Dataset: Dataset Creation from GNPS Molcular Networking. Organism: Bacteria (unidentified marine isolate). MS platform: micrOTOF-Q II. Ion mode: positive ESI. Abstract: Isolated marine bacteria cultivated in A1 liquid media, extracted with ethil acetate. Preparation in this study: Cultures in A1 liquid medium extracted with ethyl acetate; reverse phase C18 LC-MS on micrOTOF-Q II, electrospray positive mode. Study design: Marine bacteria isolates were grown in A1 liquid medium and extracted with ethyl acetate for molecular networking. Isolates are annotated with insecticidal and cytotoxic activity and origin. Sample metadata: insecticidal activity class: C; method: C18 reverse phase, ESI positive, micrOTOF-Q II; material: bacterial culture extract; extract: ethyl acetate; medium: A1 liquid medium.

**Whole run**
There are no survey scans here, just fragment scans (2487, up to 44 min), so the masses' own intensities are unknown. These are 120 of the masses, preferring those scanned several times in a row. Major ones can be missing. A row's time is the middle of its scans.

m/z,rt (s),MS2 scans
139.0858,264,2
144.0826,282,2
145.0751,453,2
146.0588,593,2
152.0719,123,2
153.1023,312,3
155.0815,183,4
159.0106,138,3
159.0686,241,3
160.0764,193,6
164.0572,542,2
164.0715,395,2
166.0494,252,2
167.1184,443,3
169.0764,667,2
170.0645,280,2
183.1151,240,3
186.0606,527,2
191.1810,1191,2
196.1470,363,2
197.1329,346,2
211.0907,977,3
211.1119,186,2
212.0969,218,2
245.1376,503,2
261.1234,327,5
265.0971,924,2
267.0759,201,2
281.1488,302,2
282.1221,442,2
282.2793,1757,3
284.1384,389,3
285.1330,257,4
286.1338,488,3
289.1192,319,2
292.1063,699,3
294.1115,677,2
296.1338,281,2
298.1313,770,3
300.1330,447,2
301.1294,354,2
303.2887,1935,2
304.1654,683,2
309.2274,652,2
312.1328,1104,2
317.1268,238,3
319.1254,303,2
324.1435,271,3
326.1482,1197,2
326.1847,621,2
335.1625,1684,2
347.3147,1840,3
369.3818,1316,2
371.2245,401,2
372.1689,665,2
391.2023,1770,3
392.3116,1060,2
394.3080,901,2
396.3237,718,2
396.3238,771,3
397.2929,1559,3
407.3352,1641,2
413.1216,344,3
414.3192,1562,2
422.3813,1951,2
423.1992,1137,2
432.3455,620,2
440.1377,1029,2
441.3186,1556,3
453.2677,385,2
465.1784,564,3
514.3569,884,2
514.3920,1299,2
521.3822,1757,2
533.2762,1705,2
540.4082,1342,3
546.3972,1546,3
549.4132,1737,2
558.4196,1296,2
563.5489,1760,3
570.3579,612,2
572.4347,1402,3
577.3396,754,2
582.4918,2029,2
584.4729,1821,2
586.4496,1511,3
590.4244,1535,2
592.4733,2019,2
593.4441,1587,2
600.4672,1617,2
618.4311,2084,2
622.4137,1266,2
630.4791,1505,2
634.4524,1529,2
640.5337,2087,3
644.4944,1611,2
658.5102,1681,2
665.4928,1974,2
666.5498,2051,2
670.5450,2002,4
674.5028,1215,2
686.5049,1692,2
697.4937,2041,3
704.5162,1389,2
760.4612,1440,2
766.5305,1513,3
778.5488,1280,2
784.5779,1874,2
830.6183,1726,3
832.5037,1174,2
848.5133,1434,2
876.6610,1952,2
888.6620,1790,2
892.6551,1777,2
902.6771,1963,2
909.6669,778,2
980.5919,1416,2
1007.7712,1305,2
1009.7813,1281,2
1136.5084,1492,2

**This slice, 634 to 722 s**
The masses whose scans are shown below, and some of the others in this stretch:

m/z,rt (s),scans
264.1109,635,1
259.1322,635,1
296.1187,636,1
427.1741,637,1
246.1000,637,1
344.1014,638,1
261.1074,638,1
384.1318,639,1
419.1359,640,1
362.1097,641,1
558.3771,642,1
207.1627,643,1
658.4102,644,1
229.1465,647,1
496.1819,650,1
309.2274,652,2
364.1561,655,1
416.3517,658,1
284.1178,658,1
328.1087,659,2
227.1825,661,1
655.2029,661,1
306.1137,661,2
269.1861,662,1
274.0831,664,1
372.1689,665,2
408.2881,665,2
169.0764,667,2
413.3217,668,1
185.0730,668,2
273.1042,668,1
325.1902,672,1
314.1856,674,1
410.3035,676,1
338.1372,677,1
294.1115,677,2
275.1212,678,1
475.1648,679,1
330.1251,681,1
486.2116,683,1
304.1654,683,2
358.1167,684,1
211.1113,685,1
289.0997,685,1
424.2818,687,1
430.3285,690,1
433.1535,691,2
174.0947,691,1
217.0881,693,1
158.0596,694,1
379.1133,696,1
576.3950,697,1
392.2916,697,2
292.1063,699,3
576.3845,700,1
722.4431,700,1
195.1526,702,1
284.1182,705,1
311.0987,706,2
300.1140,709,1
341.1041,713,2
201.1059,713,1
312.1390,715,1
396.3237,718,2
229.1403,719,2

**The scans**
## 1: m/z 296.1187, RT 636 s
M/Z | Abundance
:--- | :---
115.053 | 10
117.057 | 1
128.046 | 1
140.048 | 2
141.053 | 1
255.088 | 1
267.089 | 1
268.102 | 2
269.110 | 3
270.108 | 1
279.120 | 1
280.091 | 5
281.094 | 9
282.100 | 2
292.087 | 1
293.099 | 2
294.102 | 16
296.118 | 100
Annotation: C20H14N3+; most likely C20H13N3 as [M+H]+. No structure assigned.

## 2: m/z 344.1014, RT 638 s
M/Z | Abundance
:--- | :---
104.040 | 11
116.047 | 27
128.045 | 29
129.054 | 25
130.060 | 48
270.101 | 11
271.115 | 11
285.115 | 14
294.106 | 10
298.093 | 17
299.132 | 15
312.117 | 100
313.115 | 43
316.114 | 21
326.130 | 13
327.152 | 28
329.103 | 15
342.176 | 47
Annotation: Precursor loses CH2O2 to 298.093, C2H2O3 to 270.101. Formula: undetermined. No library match.

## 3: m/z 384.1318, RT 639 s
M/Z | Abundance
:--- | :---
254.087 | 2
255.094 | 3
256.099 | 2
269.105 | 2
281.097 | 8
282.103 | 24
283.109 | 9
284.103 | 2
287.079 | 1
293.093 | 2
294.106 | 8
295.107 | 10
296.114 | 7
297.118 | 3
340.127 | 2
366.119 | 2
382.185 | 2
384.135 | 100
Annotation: Formula candidates: C21H17F3N3O+ 0.90. The first would be C21H16F3N3O as [M+H]+. Under C21H17F3N3O+: assigned ions: 366.119 C21H15F3N3+, 296.114 C20H14N3+, 287.079 C16H10F3N2+, 284.103 C20H14NO+, 254.087 C12H11F3N3+. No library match.

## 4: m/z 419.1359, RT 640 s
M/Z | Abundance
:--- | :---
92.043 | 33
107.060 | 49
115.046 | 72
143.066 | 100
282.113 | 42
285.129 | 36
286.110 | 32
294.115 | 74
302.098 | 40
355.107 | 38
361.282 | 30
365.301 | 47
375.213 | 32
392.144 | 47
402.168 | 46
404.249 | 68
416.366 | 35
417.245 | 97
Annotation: Formula: undetermined. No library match.

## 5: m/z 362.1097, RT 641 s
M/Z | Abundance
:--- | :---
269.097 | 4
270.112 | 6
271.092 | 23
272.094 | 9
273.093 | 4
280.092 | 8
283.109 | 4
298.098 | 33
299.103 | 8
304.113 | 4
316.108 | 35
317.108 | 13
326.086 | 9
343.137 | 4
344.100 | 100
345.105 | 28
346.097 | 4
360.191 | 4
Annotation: Precursor loses H2O to 344.100. Formula candidates: C11H22N3NaO7P+ 0.22. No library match.

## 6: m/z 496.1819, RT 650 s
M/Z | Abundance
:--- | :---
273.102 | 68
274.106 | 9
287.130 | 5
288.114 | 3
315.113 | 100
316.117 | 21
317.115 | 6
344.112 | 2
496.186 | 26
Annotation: Formula candidates: C23H30NO11+ 0.20. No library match.

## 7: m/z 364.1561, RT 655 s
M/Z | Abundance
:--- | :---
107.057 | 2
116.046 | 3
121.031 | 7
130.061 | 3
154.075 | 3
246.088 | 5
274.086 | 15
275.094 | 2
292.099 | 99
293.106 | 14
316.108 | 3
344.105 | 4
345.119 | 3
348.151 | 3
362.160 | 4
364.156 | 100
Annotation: Formula candidates: C22H22NO4+ 0.41; C19H26NO4S+ 0.12. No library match.

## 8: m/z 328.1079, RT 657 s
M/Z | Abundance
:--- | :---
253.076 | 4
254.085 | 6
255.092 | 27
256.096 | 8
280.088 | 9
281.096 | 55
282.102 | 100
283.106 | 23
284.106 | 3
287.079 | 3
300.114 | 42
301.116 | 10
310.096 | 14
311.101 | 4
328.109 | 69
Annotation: C20H14N3O2+; most likely C20H13N3O2 as [M+H]+. No structure assigned. (p = 0.94).
Fragment ions: m/z 255.092 C18H11N2+ loss of C2H3NO2; m/z 280.088 C19H10N3+ loss of CH4O2; m/z 282.102 C19H12N3+ loss of CH2O2; m/z 300.114 C19H14N3O+ loss of CO; m/z 310.096 C20H12N3O+ loss of H2O; m/z 328.109 C20H14N3O2+ precursor
Candidates for C20H13N3O2 [M+H]+, with the chance of each: 1-(1H-indol-3-yl)-9H-pyrido[3,4-b]indole-3-carboxylic acid, O=C(O)c1cc2c([nH]c3ccccc32)c(-c2c[nH]c3ccccc23)n1 45%; Bisindolylmaleimide, O=C1N=C(O)C(c2c[nH]c3ccccc23)=C1c1c[nH]c2ccccc12 7%; 5,8-diphenylpyrido[3,4-d]pyridazine-7-carboxylic acid, O=C(O)c1nc(-c2ccccc2)c2cnncc2c1-c1ccccc1 5%; O=C1NC(O)c2c1c1c3ccccc3[nH]c1c1[nH]c3ccccc3c21 3%; something else 40%

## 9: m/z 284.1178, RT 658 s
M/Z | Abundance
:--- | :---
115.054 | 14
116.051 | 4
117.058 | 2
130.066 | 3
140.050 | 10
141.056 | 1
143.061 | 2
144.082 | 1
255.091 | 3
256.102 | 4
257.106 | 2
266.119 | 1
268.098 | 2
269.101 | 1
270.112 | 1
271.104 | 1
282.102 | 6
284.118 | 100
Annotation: Formula C19H13N3 ([M+H]+), rings plus double bonds: 15. No structure assigned.
Fragment ions: m/z 115.054 C9H7+; m/z 130.066 C9H8N+; m/z 140.050 C10H6N+; m/z 143.061 C9H7N2+; m/z 255.091 C18H11N2+ loss of CH3N; m/z 257.106 C18H13N2+ loss of HCN; m/z 284.118 C19H14N3+ precursor

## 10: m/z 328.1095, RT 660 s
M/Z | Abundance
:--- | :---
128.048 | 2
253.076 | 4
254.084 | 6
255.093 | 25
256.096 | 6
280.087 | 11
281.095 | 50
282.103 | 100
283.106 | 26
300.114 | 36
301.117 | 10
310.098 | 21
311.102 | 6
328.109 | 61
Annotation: C20H14N3O2+; most likely C20H13N3O2 as [M+H]+. No structure assigned. (p = 0.94).
Fragment ions: m/z 255.093 C18H11N2+ loss of C2H3NO2; m/z 280.087 C19H10N3+ loss of CH4O2; m/z 282.103 C19H12N3+ loss of CH2O2; m/z 300.114 C19H14N3O+ loss of CO; m/z 310.098 C20H12N3O+ loss of H2O; m/z 328.109 C20H14N3O2+ precursor
Candidates for C20H13N3O2 [M+H]+, with the chance of each: 1-(1H-indol-3-yl)-9H-pyrido[3,4-b]indole-3-carboxylic acid, O=C(O)c1cc2c([nH]c3ccccc32)c(-c2c[nH]c3ccccc23)n1 45%; Bisindolylmaleimide, O=C1N=C(O)C(c2c[nH]c3ccccc23)=C1c1c[nH]c2ccccc12 7%; 5,8-diphenylpyrido[3,4-d]pyridazine-7-carboxylic acid, O=C(O)c1nc(-c2ccccc2)c2cnncc2c1-c1ccccc1 5%; O=C1NC(O)c2c1c1c3ccccc3[nH]c1c1[nH]c3ccccc3c21 3%; something else 40%

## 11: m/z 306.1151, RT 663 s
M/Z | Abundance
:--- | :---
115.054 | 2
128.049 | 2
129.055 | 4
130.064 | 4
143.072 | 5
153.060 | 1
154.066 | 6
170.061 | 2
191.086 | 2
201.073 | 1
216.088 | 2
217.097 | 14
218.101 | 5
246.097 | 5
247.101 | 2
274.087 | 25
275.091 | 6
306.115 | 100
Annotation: Precursor loses CH4O to 274.087. Formula: undetermined. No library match.

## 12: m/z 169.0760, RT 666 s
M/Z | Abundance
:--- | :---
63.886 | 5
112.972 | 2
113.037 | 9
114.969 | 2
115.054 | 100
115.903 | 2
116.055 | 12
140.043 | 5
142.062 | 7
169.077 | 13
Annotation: C11H9N2+; most likely C11H8N2 as [M+H]+. No structure assigned. (p = 0.88). Likely class: Indoles and derivatives.
Fragment ions: m/z 113.037 C9H5+ loss of C2H4N2; m/z 115.054 C9H7+ loss of C2H2N2; m/z 169.077 C11H9N2+ precursor
Candidates for C11H8N2 [M+H]+, with the chance of each: Norharman, c1ccc2c(c1)[nH]c1cnccc12 6%; Carboline, c1ccc2c(c1)[nH]c1ncccc12 5%; something else 89%

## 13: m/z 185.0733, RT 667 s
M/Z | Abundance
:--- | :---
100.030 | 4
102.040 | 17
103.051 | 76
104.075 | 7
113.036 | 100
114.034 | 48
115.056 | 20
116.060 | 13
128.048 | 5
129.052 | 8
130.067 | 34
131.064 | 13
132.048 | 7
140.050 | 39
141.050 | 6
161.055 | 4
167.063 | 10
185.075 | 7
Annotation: Precursor loses H2O to 167.063, CH3NO to 140.050. Formula: undetermined. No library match.

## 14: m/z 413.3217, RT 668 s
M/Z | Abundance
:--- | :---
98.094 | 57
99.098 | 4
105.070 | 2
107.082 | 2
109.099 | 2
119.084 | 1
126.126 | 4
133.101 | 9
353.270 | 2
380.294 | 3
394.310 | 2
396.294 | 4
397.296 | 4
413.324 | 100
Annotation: Best ion formula, uncertain: C27H42NO2+. What was isolated is the M+1 isotope of that ion.

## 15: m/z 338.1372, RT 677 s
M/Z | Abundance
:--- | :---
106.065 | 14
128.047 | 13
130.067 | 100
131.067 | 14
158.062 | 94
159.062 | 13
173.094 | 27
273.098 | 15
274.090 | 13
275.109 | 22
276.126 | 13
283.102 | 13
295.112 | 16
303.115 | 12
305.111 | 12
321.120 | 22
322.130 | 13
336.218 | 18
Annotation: Formula candidates: C16H21FN3O2S+ 0.21. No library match.

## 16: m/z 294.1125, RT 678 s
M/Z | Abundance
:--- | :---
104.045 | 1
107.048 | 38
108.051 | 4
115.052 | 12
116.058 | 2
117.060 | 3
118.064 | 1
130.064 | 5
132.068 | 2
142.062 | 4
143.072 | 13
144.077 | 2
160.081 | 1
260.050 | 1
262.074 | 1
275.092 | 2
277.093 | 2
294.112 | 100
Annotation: Formula candidates: C10H20N3O5S+ 0.09. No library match.

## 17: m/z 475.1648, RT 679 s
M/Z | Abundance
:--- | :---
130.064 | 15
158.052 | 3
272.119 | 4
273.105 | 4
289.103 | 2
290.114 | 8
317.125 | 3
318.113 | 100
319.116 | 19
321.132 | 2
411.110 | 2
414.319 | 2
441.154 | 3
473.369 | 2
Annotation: Best ion formula, uncertain: C30H23N2O4+. (p = 0.58).
Fragment ions: m/z 130.064 C9H8N+; m/z 290.114 C19H16NO2+; m/z 318.113 C20H16NO3+
Candidates for C30H22N2O4 [M+H]+, with the chance of each: O=C(OCC(=O)c1c[nH]c2ccccc12)c1c2c(nc3ccccc13)C(=Cc1ccc(O)cc1)CC2 21%; something else 79%

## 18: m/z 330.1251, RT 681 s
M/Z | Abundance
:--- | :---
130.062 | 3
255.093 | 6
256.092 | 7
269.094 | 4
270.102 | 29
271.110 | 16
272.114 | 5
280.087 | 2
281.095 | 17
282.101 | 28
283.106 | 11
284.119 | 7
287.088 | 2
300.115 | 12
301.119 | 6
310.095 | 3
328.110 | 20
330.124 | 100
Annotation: Precursor loses CH2O to 300.115, CH2O2 to 284.119, C2H4O2 to 270.102, C2H5NO2 to 255.093. Formula candidates: C20H16N3O2+ 0.54. The first would be C20H15N3O2 as [M+H]+. Under C20H16N3O2+: fragment formulas: 300.115 C19H14N3O+, 284.119 C19H14N3+, 282.101 C19H12N3+, 280.087 C19H10N3+, 270.102 C18H12N3+, 255.093 C18H11N2+, 130.062 C4H8N3O2+. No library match.

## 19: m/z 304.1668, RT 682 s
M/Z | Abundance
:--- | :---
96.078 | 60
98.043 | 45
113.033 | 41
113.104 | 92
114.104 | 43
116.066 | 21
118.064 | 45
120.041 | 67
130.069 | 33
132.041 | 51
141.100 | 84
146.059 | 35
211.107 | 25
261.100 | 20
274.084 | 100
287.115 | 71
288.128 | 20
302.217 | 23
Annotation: Fragments with one fitting formula: 113.033 C4H5N2O2+. Formula: undetermined. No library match.

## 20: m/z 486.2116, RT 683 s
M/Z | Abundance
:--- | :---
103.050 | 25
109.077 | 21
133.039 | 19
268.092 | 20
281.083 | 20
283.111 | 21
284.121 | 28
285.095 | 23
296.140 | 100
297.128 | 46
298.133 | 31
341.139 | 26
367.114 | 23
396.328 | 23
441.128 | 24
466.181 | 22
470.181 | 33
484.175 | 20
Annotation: Fragments with one fitting formula: 109.077 C6H9N2+. Formula: undetermined. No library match.

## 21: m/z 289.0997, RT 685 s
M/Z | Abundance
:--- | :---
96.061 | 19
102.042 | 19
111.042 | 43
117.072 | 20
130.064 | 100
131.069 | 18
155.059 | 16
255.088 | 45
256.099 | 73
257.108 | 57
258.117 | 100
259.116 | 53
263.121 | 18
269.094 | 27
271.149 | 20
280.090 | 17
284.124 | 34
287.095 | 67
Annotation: Precursor loses HF to 269.094. Formula: undetermined. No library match.

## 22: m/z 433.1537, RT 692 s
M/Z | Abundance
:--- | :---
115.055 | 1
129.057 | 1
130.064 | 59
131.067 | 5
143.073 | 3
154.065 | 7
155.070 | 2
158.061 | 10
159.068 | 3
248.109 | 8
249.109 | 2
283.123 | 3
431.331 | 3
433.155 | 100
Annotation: Formula candidates: C20H25N4O5S+ 0.16. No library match.

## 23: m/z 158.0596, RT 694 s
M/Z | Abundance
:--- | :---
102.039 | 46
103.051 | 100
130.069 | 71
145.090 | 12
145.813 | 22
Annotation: Best ion formula, uncertain: C10H8NO+. Much of the strong signal is not assigned to this ion.

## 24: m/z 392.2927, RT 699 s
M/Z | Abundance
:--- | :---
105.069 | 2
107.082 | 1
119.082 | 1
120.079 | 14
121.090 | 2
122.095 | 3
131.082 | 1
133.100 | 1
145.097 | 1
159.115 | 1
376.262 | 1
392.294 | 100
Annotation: Formula candidates: C22H38N3O3+ 0.17. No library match.

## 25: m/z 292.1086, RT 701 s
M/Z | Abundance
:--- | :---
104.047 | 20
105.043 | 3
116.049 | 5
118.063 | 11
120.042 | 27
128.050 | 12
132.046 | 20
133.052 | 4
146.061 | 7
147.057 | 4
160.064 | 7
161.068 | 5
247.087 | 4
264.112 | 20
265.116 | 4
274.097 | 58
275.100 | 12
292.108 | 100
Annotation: C17H14N3O2+; most likely C17H13N3O2 as [M+H]+. No structure assigned. (p = 0.81).
Fragment ions: m/z 104.047 C7H6N+; m/z 105.043 C6H5N2+; m/z 116.049 C8H6N+; m/z 118.063 C8H8N+; m/z 128.050 C9H6N+; m/z 132.046 C8H6NO+; m/z 161.068 C9H9N2O+; m/z 247.087 C16H11N2O+ loss of CH3NO; m/z 264.112 C16H14N3O+ loss of CO; m/z 274.097 C17H12N3O+ loss of H2O; m/z 292.108 C17H14N3O2+ precursor
Candidates for C17H13N3O2 [M+H]+, with the chance of each: O=c1c2ccccc2nc2n1C1Nc3ccccc3C1(O)C2 6%; OC1=Nc2ccccc2C1Cc1nc(O)c2ccccc2n1 (in silico) 5%; something else 89%

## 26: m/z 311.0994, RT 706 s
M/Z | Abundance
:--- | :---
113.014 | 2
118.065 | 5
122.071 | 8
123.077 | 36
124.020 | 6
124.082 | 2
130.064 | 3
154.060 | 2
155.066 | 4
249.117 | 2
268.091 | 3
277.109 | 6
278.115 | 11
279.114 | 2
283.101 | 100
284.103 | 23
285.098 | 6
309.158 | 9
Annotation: C16H15N4OS+; most likely C16H14N4OS as [M+H]+. No structure assigned. (p = 0.83).
Fragment ions: m/z 118.065 C8H8N+; m/z 122.071 C6H8N3+; m/z 124.020 C6H6NS+; m/z 277.109 C16H13N4O+ loss of H2S; m/z 283.101 C15H15N4S+ loss of CO

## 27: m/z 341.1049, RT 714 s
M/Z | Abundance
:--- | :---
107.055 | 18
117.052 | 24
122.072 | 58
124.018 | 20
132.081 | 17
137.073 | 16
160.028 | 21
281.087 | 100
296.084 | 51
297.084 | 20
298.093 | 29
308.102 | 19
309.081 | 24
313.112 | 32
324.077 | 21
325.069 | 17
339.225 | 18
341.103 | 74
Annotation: Precursor loses NH3 to 324.077, CH3NO to 296.084. Formula: undetermined. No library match.

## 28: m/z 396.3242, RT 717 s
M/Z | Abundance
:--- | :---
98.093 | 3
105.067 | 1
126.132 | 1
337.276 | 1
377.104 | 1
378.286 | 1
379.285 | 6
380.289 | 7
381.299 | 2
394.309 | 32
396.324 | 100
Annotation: Best ion formula, uncertain: C27H42NO+.

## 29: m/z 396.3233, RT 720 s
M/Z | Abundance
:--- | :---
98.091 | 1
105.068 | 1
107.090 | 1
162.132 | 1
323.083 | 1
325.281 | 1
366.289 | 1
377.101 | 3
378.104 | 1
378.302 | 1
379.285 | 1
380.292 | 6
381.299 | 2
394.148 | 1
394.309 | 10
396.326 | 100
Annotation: Best ion formula, uncertain: C27H42NO+.

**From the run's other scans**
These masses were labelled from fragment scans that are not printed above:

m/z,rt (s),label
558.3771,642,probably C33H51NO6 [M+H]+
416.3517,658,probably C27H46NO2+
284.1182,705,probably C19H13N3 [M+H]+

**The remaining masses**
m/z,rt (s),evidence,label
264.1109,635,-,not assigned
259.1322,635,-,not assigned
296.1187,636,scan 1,probably C20H13N3 [M+H]+
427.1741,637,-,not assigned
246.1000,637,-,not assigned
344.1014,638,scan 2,not assigned
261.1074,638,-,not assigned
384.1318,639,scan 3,not assigned
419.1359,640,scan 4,not assigned
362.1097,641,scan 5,not assigned
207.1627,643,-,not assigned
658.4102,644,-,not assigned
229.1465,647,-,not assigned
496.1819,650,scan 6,not assigned
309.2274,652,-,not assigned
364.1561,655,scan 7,not assigned
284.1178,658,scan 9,probably C19H13N3 [M+H]+
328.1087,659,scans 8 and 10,probably C20H13N3O2 [M+H]+
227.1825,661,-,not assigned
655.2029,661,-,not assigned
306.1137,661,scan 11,not assigned
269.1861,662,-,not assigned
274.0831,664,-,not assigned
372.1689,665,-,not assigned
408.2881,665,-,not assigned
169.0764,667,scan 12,probably C11H8N2 [M+H]+
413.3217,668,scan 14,perhaps an isotope peak of C27H42NO2+
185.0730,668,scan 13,not assigned
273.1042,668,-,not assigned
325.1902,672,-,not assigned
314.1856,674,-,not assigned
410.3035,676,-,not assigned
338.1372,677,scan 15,not assigned
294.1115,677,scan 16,not assigned
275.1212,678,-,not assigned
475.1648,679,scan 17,tentatively C30H23N2O4+
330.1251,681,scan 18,not assigned
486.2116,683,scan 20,not assigned
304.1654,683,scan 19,not assigned
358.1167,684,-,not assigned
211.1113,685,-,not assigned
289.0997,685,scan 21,not assigned
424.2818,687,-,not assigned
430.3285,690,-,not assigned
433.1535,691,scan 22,not assigned
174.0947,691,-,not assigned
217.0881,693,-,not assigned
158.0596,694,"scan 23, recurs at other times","tentatively C10H8NO+ (the spectrum may be mixed) (perhaps background, or a peak's tail)"
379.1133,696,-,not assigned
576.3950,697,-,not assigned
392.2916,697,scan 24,not assigned
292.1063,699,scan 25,probably C17H13N3O2 [M+H]+
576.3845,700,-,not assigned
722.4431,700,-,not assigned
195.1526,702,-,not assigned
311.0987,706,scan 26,probably C16H14N4OS [M+H]+
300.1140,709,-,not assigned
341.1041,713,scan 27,not assigned
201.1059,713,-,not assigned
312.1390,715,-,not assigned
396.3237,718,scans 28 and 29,tentatively C27H42NO+
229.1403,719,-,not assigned